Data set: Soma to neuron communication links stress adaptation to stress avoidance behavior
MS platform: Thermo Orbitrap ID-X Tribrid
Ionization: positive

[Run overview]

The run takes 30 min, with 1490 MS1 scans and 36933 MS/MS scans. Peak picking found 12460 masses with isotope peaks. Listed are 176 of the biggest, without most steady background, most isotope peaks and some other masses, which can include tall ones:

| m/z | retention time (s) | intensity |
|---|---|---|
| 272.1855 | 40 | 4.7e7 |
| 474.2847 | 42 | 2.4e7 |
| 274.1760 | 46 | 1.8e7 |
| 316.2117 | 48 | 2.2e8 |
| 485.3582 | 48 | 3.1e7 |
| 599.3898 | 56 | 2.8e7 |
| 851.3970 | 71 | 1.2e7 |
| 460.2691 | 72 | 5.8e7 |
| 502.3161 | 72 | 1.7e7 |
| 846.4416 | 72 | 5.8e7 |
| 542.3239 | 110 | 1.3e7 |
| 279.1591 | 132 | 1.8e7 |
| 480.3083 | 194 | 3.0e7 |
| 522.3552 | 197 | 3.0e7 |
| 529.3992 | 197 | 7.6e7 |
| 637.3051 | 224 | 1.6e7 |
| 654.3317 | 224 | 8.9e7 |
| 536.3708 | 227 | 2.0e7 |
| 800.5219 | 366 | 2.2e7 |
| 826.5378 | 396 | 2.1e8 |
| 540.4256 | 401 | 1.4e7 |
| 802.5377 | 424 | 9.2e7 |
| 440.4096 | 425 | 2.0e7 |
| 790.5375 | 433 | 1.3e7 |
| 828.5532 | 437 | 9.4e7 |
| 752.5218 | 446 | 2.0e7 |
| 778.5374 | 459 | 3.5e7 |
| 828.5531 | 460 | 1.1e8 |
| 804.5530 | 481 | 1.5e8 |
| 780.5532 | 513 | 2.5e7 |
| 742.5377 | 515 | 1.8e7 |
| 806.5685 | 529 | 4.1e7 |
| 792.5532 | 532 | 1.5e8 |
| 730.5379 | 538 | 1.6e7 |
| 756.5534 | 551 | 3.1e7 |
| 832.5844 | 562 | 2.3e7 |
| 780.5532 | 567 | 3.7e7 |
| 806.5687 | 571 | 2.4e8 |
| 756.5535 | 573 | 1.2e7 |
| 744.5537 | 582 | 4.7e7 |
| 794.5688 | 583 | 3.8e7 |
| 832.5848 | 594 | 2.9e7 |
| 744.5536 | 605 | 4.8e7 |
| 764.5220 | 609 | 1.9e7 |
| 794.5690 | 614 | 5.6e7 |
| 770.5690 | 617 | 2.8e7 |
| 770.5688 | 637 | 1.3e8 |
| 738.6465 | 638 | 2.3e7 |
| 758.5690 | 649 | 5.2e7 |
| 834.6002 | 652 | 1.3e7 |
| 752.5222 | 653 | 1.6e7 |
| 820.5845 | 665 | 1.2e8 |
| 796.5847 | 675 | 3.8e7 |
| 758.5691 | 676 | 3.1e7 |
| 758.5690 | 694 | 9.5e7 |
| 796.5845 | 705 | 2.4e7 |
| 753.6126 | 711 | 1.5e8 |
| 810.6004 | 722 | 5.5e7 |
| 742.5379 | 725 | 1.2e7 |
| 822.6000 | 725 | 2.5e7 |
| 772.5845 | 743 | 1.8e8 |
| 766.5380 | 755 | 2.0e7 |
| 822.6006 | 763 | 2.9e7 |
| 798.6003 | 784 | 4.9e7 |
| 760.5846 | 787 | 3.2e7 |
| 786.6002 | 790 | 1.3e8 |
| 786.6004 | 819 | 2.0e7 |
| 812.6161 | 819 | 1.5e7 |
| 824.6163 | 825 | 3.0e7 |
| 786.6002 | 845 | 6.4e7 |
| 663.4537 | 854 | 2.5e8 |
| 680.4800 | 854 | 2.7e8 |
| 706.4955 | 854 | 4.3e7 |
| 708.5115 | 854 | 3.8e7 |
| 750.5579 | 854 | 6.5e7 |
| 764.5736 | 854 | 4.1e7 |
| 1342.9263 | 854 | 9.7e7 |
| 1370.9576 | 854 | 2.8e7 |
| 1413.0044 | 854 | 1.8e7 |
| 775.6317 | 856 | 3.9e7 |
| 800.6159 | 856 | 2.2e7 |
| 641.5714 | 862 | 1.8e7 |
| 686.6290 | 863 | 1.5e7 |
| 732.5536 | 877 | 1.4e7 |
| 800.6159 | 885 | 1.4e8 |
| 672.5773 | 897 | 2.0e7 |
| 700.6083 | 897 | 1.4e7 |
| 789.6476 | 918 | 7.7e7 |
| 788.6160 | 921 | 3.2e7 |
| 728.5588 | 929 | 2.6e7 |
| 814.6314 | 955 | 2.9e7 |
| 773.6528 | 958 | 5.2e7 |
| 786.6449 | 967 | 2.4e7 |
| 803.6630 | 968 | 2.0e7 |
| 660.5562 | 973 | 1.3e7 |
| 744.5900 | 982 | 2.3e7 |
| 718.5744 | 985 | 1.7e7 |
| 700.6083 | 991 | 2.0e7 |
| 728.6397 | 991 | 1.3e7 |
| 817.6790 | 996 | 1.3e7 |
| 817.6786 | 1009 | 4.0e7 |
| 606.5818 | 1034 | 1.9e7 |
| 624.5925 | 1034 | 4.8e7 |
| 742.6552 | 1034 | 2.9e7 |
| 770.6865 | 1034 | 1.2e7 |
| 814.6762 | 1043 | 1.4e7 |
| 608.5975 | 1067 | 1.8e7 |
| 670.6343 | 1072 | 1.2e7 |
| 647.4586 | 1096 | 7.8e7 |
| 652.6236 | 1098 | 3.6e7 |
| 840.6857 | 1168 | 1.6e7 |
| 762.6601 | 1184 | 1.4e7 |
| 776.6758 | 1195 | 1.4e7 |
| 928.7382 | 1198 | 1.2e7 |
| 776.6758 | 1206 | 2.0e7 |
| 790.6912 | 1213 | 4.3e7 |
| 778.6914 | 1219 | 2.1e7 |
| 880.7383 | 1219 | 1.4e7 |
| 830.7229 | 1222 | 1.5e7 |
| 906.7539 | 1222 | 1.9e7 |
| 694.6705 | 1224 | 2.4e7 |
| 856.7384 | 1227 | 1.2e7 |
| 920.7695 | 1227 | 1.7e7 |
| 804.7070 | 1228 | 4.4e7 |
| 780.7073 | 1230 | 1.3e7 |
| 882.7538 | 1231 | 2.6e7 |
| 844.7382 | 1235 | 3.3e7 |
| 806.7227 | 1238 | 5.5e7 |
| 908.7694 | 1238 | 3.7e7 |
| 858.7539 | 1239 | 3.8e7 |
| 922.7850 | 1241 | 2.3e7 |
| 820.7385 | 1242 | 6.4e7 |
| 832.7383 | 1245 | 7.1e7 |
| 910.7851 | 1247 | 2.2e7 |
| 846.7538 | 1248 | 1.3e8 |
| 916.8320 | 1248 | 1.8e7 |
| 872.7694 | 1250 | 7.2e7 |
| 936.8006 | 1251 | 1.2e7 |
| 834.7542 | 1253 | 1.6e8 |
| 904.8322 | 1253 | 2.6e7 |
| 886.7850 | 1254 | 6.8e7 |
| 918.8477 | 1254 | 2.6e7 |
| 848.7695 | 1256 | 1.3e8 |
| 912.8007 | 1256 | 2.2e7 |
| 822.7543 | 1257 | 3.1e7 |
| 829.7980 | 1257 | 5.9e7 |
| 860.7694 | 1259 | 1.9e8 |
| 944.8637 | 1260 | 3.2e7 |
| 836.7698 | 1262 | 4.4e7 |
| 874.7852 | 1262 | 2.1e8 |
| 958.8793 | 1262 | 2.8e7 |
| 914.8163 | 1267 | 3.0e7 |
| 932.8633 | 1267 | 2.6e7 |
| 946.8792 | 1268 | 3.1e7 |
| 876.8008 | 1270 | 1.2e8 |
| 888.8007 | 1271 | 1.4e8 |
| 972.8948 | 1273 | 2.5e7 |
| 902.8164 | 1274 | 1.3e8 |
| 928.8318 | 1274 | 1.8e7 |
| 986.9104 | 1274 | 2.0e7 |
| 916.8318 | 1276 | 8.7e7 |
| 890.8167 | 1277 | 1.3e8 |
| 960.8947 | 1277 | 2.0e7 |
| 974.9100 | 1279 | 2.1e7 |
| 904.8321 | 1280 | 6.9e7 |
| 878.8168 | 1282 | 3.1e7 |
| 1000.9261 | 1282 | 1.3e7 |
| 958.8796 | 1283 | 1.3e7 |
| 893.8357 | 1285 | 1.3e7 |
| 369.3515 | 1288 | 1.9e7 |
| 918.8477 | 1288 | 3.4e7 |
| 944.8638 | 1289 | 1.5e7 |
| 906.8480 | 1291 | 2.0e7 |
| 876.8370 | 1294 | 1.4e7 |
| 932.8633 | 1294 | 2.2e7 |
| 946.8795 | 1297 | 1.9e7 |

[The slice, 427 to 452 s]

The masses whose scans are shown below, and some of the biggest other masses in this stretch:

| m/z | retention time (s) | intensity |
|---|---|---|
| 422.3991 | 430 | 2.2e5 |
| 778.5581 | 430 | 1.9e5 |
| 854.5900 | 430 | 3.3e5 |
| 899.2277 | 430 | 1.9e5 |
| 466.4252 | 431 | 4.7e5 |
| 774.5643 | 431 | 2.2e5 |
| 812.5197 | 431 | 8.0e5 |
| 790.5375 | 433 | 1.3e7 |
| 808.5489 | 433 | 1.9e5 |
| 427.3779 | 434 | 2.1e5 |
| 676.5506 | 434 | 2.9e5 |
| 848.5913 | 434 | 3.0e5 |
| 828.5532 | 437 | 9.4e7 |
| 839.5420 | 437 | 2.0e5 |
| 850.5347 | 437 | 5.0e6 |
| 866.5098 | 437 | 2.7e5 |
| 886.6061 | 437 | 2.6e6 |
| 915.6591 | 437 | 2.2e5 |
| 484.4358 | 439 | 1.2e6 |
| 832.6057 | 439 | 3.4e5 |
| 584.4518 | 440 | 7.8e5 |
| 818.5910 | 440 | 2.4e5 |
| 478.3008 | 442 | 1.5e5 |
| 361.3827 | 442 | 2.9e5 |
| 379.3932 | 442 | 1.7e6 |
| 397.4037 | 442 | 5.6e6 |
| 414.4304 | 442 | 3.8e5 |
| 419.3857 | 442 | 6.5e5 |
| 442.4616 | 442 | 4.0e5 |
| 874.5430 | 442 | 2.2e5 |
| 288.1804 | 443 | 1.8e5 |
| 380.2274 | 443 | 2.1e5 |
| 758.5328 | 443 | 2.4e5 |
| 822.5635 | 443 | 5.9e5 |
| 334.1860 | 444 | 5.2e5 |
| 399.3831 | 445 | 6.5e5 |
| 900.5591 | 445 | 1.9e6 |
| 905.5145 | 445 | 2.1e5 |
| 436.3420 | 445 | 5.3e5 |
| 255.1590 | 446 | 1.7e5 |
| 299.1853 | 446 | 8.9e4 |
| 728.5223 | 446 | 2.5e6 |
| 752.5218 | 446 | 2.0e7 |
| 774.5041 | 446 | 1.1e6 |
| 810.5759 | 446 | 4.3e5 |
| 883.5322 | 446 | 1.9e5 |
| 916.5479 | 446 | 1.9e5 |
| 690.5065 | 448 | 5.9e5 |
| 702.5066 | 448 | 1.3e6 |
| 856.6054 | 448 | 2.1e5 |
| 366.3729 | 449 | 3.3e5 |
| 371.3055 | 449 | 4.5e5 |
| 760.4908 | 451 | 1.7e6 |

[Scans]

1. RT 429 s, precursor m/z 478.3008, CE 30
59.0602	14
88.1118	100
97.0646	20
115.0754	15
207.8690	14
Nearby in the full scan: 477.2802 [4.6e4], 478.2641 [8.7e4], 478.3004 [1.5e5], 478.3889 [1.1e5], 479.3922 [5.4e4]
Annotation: Fragments with one fitting formula: 115.0754 C6H11O2+, 97.0646 C6H9O+, 88.1118 C5H14N+, 59.0602 C2H7N2+. The spectrum may be mixed.

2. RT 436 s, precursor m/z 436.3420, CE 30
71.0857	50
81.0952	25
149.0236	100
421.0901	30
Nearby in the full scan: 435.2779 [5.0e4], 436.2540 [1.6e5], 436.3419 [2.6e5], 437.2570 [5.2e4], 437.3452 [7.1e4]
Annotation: The ion is C26H46NO4+. Estimated probability 1.00. Likely class: Benzene and substituted derivatives.
Peak assignments:
- 71.0857: C5H11+
- 149.0236: C8H5O3+
Structure candidates for C26H42O4 [M+NH4]+, most likely first:
- 26% Diisononyl phthalate, CC(C)CCCCCCOC(=O)c1ccccc1C(=O)OCCCCCCC(C)C
- 4% Octyl decyl phthalate, CCCCCCCCCCOC(=O)c1ccccc1C(=O)OCCCCCCCC
- 4% Dinonyl phthalate, CCCCCCCCCOC(=O)c1ccccc1C(=O)OCCCCCCCCC
- 4% 2-(6-ethylhexadecan-7-yloxycarbonyl)benzoic acid, CCCCCCCCCC(OC(=O)c1ccccc1C(=O)O)C(CC)CCCCC
- 62% not listed

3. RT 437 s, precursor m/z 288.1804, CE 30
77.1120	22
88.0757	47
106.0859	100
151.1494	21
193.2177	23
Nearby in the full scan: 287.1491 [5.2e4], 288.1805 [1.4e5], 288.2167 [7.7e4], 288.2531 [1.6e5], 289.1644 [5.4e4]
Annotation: The ion is C14H26NO5+. Estimated probability 0.91.
Peak assignments:
- 88.0757: C4H10NO+
- 106.0859: C4H12NO2+

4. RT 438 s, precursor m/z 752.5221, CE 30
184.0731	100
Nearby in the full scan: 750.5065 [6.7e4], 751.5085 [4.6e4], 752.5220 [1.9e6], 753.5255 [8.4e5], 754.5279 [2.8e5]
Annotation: [M+H]+ of PC 34:5, C42H74NO8P. Estimated probability 0.99.
Peak assignments:
- 184.0731: C5H15NO4P+

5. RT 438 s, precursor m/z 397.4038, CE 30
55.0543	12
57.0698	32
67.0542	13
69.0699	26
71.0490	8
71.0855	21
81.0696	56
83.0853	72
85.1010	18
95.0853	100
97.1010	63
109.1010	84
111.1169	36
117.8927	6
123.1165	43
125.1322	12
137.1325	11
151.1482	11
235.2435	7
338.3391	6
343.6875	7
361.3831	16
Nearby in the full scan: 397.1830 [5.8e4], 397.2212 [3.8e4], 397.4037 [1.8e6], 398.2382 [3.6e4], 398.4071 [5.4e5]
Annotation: The ion is C26H53O2+. Estimated probability 1.00. Likely class: Fatty Acyls.
Peak assignments:
- 55.0543: C4H7+
- 57.0698: C4H9+
- 67.0542: C5H7+
- 69.0699: C5H9+
- 71.0490: C4H7O+
- 71.0855: C5H11+
- 81.0696: C6H9+
- 83.0853: C6H11+
- 85.1010: C6H13+
- 95.0853: C7H11+
- 97.1010: C7H13+
- 109.1010: C8H13+
- 111.1169: C8H15+
- 123.1165: C9H15+
- 125.1322: C9H17+
- 137.1325: C10H17+
- 151.1482: C11H19+
- 361.3831: C26H49+

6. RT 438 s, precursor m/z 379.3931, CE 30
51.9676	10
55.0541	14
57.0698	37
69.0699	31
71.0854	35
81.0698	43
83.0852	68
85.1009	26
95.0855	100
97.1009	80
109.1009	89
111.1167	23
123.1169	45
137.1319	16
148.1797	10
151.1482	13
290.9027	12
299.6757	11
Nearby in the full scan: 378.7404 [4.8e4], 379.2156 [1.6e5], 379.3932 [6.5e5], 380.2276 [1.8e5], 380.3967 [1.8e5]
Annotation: The ion is C26H51O+. Estimated probability 0.95.
Peak assignments:
- 55.0541: C4H7+
- 57.0698: C4H9+
- 69.0699: C5H9+
- 71.0854: C5H11+
- 81.0698: C6H9+
- 83.0852: C6H11+
- 85.1009: C6H13+
- 95.0855: C7H11+
- 97.1009: C7H13+
- 109.1009: C8H13+
- 111.1167: C8H15+
- 123.1169: C9H15+
- 137.1319: C10H17+
- 151.1482: C11H19+

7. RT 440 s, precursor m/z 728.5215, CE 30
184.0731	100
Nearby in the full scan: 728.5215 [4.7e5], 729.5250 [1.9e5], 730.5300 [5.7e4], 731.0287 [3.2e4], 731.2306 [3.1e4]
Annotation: Fragments are those of a phosphatidylcholine. Mass fits PC 32:3, C40H74NO8P, as [M+H]+.
Peak assignments:
- 184.0731: C5H15NO4P+

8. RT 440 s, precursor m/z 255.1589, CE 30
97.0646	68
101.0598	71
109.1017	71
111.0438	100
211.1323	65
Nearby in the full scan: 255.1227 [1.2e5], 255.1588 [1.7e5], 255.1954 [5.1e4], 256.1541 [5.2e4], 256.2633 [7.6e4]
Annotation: The ion is C14H23O4+. Estimated probability 0.91.
Peak assignments:
- 97.0646: C6H9O+
- 101.0598: C5H9O2+
- 109.1017: C8H13+
- 111.0438: C6H7O2+
- 211.1323: C12H19O3+

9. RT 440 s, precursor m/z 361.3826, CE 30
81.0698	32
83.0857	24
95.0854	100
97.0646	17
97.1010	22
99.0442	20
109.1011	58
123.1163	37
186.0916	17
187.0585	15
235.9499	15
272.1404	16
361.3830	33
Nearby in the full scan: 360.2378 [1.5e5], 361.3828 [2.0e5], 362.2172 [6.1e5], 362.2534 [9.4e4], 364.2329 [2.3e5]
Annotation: Comes out with scan 5, whose fragments include this mass, so it may be a piece formed before the scan. Without that clue: The ion is C26H49+. Estimated probability 0.92.
Peak assignments:
- 81.0698: C6H9+
- 83.0857: C6H11+
- 95.0854: C7H11+
- 97.1010: C7H13+
- 109.1011: C8H13+
- 123.1163: C9H15+
- 361.3830: precursor

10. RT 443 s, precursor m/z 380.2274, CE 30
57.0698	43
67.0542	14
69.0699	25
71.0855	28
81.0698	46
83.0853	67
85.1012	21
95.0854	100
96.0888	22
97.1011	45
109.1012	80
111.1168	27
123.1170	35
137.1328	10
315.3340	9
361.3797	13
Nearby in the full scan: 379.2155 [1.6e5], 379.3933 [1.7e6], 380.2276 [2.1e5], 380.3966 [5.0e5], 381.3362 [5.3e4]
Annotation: Ion formula probably C17H34NO8+. Another ion of the same compound would help confirm this. Estimated probability 0.76. The spectrum may be mixed.
Peak assignments:
- 57.0698: C4H9+
- 67.0542: C5H7+
- 69.0699: C5H9+
- 71.0855: C5H11+
- 81.0698: C6H9+
- 83.0853: C6H11+
- 85.1012: C6H13+
- 95.0854: C7H11+
- 97.1011: C7H13+
- 109.1012: C8H13+
- 111.1168: C8H15+
- 123.1170: C9H15+
- 137.1328: C10H17+

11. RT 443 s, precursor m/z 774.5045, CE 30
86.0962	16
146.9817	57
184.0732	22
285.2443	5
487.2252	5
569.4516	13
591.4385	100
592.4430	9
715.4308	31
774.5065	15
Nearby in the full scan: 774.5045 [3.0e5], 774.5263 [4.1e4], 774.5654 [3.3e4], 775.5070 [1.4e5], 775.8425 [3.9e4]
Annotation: Elutes with scan 4, and together they fit one molecule, C42H74NO8P, as [M+H]+ there and [M+Na]+ here. The ion is then C42H74NNaO8P+.
Peak assignments:
- 86.0962: C5H12N+
- 146.9817: C2H5NaO4P+
- 715.4308: C39H65NaO8P+
- 774.5065: precursor

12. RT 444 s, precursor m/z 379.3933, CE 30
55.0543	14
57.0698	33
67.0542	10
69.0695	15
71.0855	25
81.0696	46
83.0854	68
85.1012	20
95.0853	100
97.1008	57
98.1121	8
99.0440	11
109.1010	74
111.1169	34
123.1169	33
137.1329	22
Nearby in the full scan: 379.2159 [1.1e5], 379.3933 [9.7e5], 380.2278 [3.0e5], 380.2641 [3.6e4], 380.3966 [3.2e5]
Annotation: The ion is C26H51O+. Estimated probability 0.95.
Peak assignments:
- 55.0543: C4H7+
- 57.0698: C4H9+
- 67.0542: C5H7+
- 69.0695: C5H9+
- 71.0855: C5H11+
- 81.0696: C6H9+
- 83.0854: C6H11+
- 85.1012: C6H13+
- 95.0853: C7H11+
- 97.1008: C7H13+
- 109.1010: C8H13+
- 111.1169: C8H15+
- 123.1169: C9H15+
- 137.1329: C10H17+

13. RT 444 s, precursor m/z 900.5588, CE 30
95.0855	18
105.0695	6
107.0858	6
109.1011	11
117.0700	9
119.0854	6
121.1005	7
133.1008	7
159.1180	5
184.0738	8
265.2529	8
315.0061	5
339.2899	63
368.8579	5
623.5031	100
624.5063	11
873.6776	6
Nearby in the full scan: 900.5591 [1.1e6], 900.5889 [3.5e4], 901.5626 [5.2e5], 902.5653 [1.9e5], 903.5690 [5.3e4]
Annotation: [M+NH4]+ of PI 38:6, C47H79O13P (rule-based lipid annotation).
Peak assignments:
- 95.0855: C7H11+
- 105.0695: C8H9+
- 107.0858: C8H11+
- 109.1011: C8H13+
- 117.0700: C9H9+
- 119.0854: C9H11+
- 121.1005: C9H13+
- 133.1008: C10H13+
- 265.2529: C18H33O+
- 623.5031: C41H67O4+

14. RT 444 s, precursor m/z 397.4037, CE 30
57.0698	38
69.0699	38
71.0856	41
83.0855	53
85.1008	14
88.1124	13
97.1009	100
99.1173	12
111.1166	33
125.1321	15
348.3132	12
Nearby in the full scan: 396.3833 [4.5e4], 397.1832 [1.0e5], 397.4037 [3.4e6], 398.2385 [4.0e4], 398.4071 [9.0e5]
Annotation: The ion is C26H53O2+. Estimated probability 1.00.
Peak assignments:
- 57.0698: C4H9+
- 69.0699: C5H9+
- 71.0856: C5H11+
- 83.0855: C6H11+
- 85.1008: C6H13+
- 97.1009: C7H13+
- 99.1173: C7H15+
- 111.1166: C8H15+
- 125.1321: C9H17+

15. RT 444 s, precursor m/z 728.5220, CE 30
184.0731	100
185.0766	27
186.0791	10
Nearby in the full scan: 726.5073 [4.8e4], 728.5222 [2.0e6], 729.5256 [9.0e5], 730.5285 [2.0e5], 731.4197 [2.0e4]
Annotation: Fragments are those of a phosphatidylcholine. Mass fits PC 32:3, C40H74NO8P, as [M+H]+.
Peak assignments:
- 184.0731: C5H15NO4P+

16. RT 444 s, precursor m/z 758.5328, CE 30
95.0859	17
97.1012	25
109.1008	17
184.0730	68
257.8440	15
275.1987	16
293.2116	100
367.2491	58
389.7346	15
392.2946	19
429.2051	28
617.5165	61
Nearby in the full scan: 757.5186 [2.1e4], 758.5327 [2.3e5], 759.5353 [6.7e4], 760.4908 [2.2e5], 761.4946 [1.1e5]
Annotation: The ion is C41H77NO9P+. Estimated probability 0.96. Likely class: Glycerophospholipids.
Peak assignments:
- 95.0859: C7H11+
- 97.1012: C7H13+
- 109.1008: C8H13+
- 184.0730: C5H15NO4P+
- 293.2116: C18H29O3+
- 367.2491: C24H33NO2+•
- 392.2946: C27H38NO+

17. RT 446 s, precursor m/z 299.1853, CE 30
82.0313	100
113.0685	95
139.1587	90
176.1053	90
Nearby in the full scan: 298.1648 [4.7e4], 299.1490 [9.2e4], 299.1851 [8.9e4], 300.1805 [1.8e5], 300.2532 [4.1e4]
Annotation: Ion formula probably C16H27O5+. Another ion of the same compound would help confirm this. Some main peaks are unassigned, so the spectrum may be mixed. The spectrum may be mixed.

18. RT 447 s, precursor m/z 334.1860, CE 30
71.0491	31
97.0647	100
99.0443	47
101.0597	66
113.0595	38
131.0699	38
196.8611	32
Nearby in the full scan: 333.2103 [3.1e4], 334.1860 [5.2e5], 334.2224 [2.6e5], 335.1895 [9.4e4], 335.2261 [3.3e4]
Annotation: The ion is C15H28NO7+. Estimated probability 0.97.
Peak assignments:
- 71.0491: C4H7O+
- 97.0647: C6H9O+
- 99.0443: C5H7O2+
- 101.0597: C5H9O2+
- 113.0595: C6H9O2+
- 131.0699: C6H11O3+

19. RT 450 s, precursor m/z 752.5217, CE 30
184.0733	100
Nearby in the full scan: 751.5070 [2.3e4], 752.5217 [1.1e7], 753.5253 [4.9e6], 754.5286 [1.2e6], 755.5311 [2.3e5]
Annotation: [M+H]+ of PC 34:5, C42H74NO8P. Estimated probability 0.99.
Peak assignments:
- 184.0733: C5H15NO4P+

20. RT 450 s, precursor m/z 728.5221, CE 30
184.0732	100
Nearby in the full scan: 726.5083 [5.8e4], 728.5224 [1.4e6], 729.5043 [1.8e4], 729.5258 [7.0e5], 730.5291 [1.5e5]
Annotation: [M+H]+ of PC 32:3, C40H74NO8P. Estimated probability 0.97.
Peak assignments:
- 184.0732: C5H15NO4P+

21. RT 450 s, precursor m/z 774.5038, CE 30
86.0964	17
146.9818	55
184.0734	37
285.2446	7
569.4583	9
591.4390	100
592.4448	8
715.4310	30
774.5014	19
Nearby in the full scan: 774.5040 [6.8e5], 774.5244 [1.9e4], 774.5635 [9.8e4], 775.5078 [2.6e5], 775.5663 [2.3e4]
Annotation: This mass peaks at the same time as that of scan 4, and the two masses fit one molecule, C42H74NO8P, as [M+H]+ there and [M+Na]+ here. That would make the ion C42H74NNaO8P+.
Peak assignments:
- 86.0964: C5H12N+
- 146.9818: C2H5NaO4P+
- 715.4310: C39H65NaO8P+
- 774.5014: precursor

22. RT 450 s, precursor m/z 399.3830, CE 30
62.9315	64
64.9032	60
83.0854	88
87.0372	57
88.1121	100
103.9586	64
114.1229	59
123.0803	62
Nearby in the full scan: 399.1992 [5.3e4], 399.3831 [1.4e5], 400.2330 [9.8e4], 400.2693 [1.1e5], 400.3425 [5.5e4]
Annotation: The ion is C25H51O3+. This scan alone may not settle the call. Some main peaks are unassigned, so the spectrum may be mixed.

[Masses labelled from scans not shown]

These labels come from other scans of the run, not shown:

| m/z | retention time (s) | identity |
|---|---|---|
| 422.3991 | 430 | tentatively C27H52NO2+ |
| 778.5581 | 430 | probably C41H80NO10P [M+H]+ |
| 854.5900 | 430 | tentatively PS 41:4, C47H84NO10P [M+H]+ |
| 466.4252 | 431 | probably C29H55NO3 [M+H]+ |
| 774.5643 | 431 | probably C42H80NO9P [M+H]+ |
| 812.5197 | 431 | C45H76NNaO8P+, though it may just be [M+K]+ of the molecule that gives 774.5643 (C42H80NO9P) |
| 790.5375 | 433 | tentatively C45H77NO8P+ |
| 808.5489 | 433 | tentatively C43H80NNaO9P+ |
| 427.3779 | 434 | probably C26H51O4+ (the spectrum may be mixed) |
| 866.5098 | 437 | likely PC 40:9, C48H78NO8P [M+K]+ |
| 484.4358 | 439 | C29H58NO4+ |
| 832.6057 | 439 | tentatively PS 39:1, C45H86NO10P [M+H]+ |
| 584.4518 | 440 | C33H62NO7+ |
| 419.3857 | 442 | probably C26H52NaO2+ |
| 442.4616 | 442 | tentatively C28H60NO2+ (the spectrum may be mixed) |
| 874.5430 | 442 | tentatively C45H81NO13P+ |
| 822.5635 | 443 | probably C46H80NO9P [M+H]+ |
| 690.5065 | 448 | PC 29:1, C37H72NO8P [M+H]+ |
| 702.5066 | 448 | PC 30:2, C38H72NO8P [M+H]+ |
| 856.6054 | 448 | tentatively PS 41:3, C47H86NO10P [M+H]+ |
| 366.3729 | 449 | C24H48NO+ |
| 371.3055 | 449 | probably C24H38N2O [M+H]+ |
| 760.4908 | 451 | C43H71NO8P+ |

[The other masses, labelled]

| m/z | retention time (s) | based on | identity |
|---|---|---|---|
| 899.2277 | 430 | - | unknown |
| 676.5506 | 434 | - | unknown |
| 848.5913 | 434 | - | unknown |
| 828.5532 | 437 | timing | probably [M+H]+ of the molecule that gives 866.5098 (likely PC 40:9) |
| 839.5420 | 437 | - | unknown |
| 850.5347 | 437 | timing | probably [M+Na]+ of the molecule that gives 866.5098 (likely PC 40:9) |
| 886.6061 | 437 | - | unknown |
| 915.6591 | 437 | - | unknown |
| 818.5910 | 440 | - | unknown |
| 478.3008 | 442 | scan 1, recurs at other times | unknown (perhaps background, or a peak's tail) |
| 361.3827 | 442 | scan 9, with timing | C26H49+, probably an in-source fragment of the molecule that gives 397.4037 (C26H53O2+) |
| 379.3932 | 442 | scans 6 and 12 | C26H51O+ |
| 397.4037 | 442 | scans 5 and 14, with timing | probably [M+H]+ of the molecule that gives 419.3857 (C26H52O2) |
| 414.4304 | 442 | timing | probably [M+NH4]+ of the molecule that gives 419.3857 (C26H52O2) |
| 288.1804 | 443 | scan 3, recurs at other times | C14H26NO5+ (perhaps background, or a peak's tail) |
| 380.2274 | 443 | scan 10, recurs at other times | tentatively C17H34NO8+ (the spectrum may be mixed) (perhaps background, or a peak's tail) |
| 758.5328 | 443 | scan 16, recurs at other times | C41H77NO9P+ (perhaps background, or a peak's tail) |
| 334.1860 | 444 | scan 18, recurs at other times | C15H28NO7+ (perhaps background, or a peak's tail) |
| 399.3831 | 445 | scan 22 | probably C25H51O3+ (the spectrum may be mixed) |
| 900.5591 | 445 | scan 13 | PI 38:6, C47H79O13P [M+NH4]+ |
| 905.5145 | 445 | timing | probably [M+Na]+ of the molecule that gives 900.5591 (PI 38:6) |
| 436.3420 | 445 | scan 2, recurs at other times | C26H46NO4+ (perhaps background, or a peak's tail) |
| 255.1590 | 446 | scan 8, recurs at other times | C14H23O4+ (perhaps background, or a peak's tail) |
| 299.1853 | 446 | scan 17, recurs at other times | tentatively C16H27O5+ (the spectrum may be mixed) (perhaps background, or a peak's tail) |
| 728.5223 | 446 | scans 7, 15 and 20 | PC 32:3, C40H74NO8P [M+H]+ |
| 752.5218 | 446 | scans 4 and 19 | PC 34:5, C42H74NO8P [M+H]+ |
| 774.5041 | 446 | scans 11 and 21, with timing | probably [M+Na]+ of the molecule that gives 752.5218 (PC 34:5) |
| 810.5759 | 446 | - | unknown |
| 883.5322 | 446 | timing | probably [M+H]+ of the molecule that gives 900.5591 (PI 38:6) |
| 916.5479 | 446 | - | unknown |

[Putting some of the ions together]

- At 437 s, 3 masses probably come from one molecule, likely PC 40:9 (C48H78NO8P): 866.5098 [M+K]+, 828.5532 [M+H]+ and 850.5347 [M+Na]+.
- At 442 s, 3 masses probably come from one molecule, C26H52O2: 419.3857 [M+Na]+, 397.4037 [M+H]+ and 414.4304 [M+NH4]+.
- At 445 s, 3 masses probably come from one molecule, PI 38:6 (C47H79O13P): 900.5591 [M+NH4]+, 883.5322 [M+H]+ and 905.5145 [M+Na]+.
- At 446 s, 2 masses probably come from one molecule, PC 34:5 (C42H74NO8P): 752.5218 [M+H]+ and 774.5041 [M+Na]+.